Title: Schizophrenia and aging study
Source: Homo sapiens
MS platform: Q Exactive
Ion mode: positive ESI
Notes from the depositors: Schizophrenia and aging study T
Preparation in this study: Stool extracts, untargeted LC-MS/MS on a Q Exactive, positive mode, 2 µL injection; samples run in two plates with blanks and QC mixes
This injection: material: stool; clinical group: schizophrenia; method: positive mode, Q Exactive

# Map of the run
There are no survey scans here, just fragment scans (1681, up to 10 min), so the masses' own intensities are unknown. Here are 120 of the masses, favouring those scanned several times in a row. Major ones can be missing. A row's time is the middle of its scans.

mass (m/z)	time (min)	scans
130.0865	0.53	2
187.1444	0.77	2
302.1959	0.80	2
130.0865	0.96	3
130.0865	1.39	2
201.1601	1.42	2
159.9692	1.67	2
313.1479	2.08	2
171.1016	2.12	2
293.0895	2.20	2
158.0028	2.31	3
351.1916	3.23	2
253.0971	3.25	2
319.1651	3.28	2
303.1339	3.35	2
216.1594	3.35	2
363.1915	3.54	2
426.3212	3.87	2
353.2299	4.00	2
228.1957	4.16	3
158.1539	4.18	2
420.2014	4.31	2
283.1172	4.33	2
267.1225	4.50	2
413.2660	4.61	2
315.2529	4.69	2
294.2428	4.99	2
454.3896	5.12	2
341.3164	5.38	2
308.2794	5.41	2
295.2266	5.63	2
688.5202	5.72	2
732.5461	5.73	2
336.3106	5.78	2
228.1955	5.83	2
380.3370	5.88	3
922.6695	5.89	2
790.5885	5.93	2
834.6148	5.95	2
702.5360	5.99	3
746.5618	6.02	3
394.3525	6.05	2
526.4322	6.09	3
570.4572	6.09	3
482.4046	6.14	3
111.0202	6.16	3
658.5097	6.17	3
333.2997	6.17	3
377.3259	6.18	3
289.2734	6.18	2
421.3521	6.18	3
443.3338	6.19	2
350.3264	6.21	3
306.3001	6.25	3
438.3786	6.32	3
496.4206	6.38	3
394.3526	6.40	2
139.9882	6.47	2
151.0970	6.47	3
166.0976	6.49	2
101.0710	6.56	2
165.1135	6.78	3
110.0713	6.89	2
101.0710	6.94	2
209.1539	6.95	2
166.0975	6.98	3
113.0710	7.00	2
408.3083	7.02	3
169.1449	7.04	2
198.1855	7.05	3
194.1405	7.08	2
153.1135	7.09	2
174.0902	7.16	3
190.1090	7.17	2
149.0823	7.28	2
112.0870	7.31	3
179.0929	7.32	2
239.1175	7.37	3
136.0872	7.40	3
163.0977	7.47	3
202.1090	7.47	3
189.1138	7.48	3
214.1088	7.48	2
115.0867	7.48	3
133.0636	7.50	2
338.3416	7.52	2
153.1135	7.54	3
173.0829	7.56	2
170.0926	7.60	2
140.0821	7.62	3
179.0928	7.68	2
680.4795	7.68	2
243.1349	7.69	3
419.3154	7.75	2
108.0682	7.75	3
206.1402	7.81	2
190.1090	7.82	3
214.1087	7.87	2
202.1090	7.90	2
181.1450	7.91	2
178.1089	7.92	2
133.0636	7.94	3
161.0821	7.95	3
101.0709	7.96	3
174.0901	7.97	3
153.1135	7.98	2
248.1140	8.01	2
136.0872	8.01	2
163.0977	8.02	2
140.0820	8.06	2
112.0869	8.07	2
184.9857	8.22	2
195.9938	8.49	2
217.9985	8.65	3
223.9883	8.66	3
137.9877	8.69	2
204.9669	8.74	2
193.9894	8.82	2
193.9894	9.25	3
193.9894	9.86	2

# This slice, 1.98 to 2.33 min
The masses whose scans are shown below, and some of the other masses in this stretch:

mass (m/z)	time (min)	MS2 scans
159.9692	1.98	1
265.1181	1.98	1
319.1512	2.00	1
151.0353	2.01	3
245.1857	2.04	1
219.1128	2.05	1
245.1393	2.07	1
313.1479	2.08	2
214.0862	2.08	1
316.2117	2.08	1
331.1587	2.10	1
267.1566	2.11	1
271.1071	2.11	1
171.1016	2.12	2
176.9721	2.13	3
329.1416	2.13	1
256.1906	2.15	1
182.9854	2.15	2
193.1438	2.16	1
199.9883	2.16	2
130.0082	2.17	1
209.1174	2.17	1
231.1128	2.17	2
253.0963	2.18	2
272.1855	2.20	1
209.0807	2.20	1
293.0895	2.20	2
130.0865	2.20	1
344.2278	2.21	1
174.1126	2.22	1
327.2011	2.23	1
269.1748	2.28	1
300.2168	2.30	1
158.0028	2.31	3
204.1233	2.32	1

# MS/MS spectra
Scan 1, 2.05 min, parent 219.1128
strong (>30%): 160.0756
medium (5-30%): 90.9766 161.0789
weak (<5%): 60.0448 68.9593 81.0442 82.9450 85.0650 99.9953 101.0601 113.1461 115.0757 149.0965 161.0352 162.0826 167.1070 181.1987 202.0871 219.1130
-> Likely N-Acetylserotonin, CC(=O)NCCc1c[nH]c2ccc(O)cc12 or a close isomer (C12H14N2O2, [M+H]+). (p = 0.80). Class: Indoles and derivatives.
Peak formulas, by exact mass: 160.0756: C10H10NO+ (loss of C2H5NO); 202.0871: C12H12NO2+ (loss of NH3); 219.1130: C12H15N2O2+ (precursor)
Structure candidates for C12H14N2O2 [M+H]+, most likely first: N-Acetylserotonin, CC(=O)NCCc1c[nH]c2ccc(O)cc12: 0.36; none of these: 0.64

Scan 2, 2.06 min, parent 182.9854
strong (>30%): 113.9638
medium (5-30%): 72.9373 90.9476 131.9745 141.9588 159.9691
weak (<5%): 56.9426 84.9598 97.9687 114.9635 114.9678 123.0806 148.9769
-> Likely inorganic or metal-containing ion. (p = 0.80)

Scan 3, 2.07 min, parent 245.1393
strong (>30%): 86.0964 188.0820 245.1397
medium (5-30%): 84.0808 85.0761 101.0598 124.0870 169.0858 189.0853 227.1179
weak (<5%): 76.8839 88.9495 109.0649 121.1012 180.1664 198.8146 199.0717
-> Candidate ion formulas, none certain: C13H17N4O+ 0.56. If right, neutral C13H16N4O, [M+H]+. Assuming C13H17N4O+: fragments: 188.0820 C10H10N3O+, 124.0870 C6H10N3+, 109.0649 C7H9O+, 86.0964 C5H12N+, 85.0761 C4H9N2+, 84.0808 C5H10N+. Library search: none.

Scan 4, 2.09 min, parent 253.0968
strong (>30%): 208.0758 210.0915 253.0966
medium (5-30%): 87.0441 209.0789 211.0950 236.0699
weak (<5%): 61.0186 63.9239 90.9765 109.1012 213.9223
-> Tentatively Oxcarbazepine, NC(=O)N1c2ccccc2CC(=O)c2ccccc21 or a related isomer (C15H12N2O2, [M+H]+). (p = 0.70). Class: Benzazepines.
Peak formulas, by exact mass: 87.0441: C4H7O2+; 208.0758: C14H10NO+ (loss of CH3NO); 210.0915: C14H12NO+ (loss of HNCO); 236.0699: C15H10NO2+ (loss of NH3); 253.0966: C15H13N2O2+ (precursor)
Structure candidates for C15H12N2O2 [M+H]+, most likely first: Oxcarbazepine, NC(=O)N1c2ccccc2CC(=O)c2ccccc21: 0.42; NC(=O)N1C2=CC3OC3C=C2C=Cc2ccccc21: 0.10; Carbamazepine-10,11-epoxide, NC(=O)N1c2ccccc2C2OC2c2ccccc21: 0.04; 2-Hydroxycarbamazepine, NC(=O)N1c2ccccc2C=Cc2cc(O)ccc21: 0.03; none of these: 0.41

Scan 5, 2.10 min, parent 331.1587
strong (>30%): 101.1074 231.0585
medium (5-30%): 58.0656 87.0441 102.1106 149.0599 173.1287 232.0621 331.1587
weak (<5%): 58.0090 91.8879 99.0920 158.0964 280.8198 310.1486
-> Tentative composition C17H23N4OS+. Another ion of the same compound would help confirm this. (p = 0.78).
Peak formulas, by exact mass: 58.0656: C3H8N+; 101.1074: C5H13N2+; 158.0964: C11H12N+; 231.0585: C12H11N2OS+; 331.1587: C17H23N4OS+ (precursor)

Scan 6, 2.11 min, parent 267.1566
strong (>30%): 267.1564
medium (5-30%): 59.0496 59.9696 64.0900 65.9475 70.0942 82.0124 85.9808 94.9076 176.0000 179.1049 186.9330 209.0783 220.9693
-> Tentative composition C13H24NaO4+. Another ion of the same compound would help confirm this.

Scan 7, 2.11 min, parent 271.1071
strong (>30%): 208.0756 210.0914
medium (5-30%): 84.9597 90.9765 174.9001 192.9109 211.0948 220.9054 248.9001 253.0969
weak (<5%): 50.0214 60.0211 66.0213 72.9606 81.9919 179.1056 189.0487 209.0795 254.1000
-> Neutral losses: H2O to 253.0969. Candidate ion formulas, none certain: C15H15N2O3+ 0.81. If right, neutral C15H14N2O3, [M+H]+. Assuming C15H15N2O3+: fragment formulas: 253.0969 C15H13N2O2+, 210.0914 C14H12NO+, 208.0756 C14H10NO+. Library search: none.

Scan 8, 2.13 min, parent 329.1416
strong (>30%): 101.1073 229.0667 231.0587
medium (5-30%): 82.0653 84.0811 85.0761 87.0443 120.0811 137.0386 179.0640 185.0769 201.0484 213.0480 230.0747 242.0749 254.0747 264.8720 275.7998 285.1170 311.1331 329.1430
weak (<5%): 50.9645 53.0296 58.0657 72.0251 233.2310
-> By mass alone: 120.0811 C8H10N+, 101.1073 C5H13N2+, 87.0443 C4H7O2+, 85.0761 C4H9N2+, 84.0811 C5H10N+, 82.0653 C5H8N+. Often a marker: 120.0811 (phenylalanine immonium); isomers are possible. No formula scored well. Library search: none.

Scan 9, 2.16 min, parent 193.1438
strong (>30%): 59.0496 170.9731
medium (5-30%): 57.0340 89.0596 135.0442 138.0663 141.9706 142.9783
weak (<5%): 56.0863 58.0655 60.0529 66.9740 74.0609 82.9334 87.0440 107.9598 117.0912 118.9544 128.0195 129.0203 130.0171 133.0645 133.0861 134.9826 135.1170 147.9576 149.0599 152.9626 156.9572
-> Tentative composition C9H21O4+. (p = 0.74). Class: Organooxygen compounds.
Peak formulas, by exact mass: 57.0340: C3H5O+; 59.0496: C3H7O+; 89.0596: C4H9O2+; 117.0912: C6H13O2+ (loss of C3H8O2)
Structure candidates for C9H20O4 [M+H]+, most likely first: 2-[2-(2-hydroxypropoxy)propoxy]propan-1-ol, CC(O)COC(C)COC(C)CO: 0.16; 3-[3-(3-hydroxypropoxy)propoxy]propan-1-ol, OCCCOCCCOCCCO: 0.11; none of these: 0.73

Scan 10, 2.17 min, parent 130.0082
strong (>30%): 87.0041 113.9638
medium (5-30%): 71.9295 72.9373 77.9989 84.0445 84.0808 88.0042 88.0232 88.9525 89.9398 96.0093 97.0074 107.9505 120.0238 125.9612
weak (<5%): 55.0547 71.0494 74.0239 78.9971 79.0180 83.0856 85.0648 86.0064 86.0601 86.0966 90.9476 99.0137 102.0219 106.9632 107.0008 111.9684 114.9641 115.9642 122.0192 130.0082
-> No formula scored well. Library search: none.

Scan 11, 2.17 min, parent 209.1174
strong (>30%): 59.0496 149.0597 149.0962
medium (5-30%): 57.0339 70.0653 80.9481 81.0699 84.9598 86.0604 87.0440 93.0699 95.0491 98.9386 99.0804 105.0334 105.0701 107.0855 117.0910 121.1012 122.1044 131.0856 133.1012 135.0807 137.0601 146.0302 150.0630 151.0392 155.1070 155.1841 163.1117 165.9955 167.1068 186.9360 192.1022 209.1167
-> Likely formula C12H16O3 ([M+H]+, ion C12H17O3+). (p = 0.86).
Peak formulas, by exact mass: 57.0339: C3H5O+; 59.0496: C3H7O+; 81.0699: C6H9+; 87.0440: C4H7O2+; 93.0699: C7H9+; 95.0491: C6H7O+; 99.0804: C6H11O+; 105.0334: C7H5O+; 105.0701: C8H9+; 107.0855: C8H11+; 117.0910: C6H13O2+ (loss of C6H4O); 121.1012: C9H13+ (loss of C3H4O3); 131.0856: C10H11+ (loss of C2H6O3); 133.1012: C10H13+ (loss of C2H4O3); 135.0807: C9H11O+ (loss of C3H6O2); 137.0601: C8H9O2+ (loss of C4H8O); 149.0597: C9H9O2+ (loss of C3H8O); 149.0962: C10H13O+ (loss of C2H4O2); 151.0392: C8H7O3+ (loss of C4H10); 155.1070: C9H15O2+ (loss of C3H2O); 163.1117: C11H15O+ (loss of CH2O2); 167.1068: C10H15O2+ (loss of C2H2O); 209.1167: C12H17O3+ (precursor)

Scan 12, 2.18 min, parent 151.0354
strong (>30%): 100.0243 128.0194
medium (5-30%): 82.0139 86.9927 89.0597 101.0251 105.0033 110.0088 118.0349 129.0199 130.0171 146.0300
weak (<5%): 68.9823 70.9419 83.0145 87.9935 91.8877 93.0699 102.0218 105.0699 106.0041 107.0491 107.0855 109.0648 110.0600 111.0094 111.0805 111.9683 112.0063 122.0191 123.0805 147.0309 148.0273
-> Likely magnesium adduct ion: MgC5H7N2O2+. (p = 0.79)

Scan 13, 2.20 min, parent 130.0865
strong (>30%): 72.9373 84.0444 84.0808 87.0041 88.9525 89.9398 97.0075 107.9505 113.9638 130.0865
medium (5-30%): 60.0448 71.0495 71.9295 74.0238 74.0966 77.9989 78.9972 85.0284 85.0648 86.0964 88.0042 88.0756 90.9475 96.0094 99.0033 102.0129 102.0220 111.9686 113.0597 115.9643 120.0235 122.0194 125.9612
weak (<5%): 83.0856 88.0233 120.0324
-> Likely formula C6H11NO2 ([M+H]+, ion C6H12NO2+). Some main peaks are unassigned, so the spectrum may be mixed.

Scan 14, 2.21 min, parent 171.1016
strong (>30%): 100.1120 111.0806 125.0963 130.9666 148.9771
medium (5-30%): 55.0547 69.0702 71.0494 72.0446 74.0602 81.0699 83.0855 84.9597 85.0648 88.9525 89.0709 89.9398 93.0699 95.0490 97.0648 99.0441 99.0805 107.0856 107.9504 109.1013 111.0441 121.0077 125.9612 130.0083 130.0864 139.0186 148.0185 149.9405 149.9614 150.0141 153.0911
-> Likely formula C9H14O3 ([M+H]+, ion C9H15O3+). Some main peaks are unassigned, so the spectrum may be mixed.

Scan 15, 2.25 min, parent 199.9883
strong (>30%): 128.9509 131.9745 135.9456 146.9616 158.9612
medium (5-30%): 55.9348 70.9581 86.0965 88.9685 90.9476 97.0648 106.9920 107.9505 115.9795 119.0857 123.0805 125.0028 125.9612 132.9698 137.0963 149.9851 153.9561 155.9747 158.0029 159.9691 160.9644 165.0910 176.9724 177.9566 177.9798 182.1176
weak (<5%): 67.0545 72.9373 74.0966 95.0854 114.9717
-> Likely inorganic or metal-containing ion. (p = 0.80)

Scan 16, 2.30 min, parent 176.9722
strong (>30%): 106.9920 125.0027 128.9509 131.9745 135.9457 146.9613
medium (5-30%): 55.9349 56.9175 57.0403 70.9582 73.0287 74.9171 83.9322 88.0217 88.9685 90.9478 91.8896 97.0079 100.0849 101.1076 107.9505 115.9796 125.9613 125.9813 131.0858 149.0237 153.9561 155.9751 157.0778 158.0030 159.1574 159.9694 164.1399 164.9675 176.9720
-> Likely inorganic or metal-containing ion. (p = 0.80)

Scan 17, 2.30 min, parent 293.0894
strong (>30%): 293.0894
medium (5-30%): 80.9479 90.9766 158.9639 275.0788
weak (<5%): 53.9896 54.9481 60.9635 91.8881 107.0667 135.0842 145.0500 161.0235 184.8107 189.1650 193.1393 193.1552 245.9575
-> Neutral losses: H2O to 275.0788. By mass alone: 145.0500 C6H9O4+. No formula scored well. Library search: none.

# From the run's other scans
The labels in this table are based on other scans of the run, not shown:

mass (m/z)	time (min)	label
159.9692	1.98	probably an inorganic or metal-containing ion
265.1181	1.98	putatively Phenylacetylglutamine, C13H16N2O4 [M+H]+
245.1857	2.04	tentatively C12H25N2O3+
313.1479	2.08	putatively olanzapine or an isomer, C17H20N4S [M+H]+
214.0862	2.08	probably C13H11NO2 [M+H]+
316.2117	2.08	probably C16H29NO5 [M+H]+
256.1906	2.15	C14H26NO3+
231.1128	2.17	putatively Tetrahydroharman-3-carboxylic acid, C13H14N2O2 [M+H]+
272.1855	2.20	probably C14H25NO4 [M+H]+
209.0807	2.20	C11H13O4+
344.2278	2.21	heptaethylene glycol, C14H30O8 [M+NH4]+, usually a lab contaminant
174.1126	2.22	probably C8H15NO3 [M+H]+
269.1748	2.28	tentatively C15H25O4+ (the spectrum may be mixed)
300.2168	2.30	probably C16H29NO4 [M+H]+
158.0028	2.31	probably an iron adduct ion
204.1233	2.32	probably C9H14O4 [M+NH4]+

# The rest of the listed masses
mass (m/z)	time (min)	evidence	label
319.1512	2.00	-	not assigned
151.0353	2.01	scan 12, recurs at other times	probably a magnesium adduct ion (perhaps background, or a peak's tail)
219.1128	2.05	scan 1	likely N-Acetylserotonin or an isomer, C12H14N2O2 [M+H]+
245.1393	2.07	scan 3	not assigned
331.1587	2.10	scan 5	tentatively C17H23N4OS+
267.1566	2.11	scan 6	tentatively C13H24NaO4+
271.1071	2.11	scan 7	not assigned
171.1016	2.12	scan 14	probably C9H14O3 [M+H]+ (the spectrum may be mixed)
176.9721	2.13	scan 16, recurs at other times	probably an inorganic or metal-containing ion (perhaps background, or a peak's tail)
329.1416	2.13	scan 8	not assigned
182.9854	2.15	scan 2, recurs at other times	probably an inorganic or metal-containing ion (perhaps background, or a peak's tail)
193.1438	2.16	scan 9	tentatively C9H21O4+
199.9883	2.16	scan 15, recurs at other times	probably an inorganic or metal-containing ion (perhaps background, or a peak's tail)
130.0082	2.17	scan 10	not assigned
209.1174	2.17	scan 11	probably C12H16O3 [M+H]+
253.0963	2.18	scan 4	tentatively Oxcarbazepine or an isomer, C15H12N2O2 [M+H]+
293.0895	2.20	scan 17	not assigned
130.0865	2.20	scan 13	probably C6H11NO2 [M+H]+ (the spectrum may be mixed)
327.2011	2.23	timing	probably [M+H]+ of the molecule that gives 344.2278 (heptaethylene glycol), usually a lab contaminant

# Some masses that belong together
- At 2.21 min, 2 masses probably come from one molecule, heptaethylene glycol (C14H30O8), usually a lab contaminant: 344.2278 [M+NH4]+ and 327.2011 [M+H]+.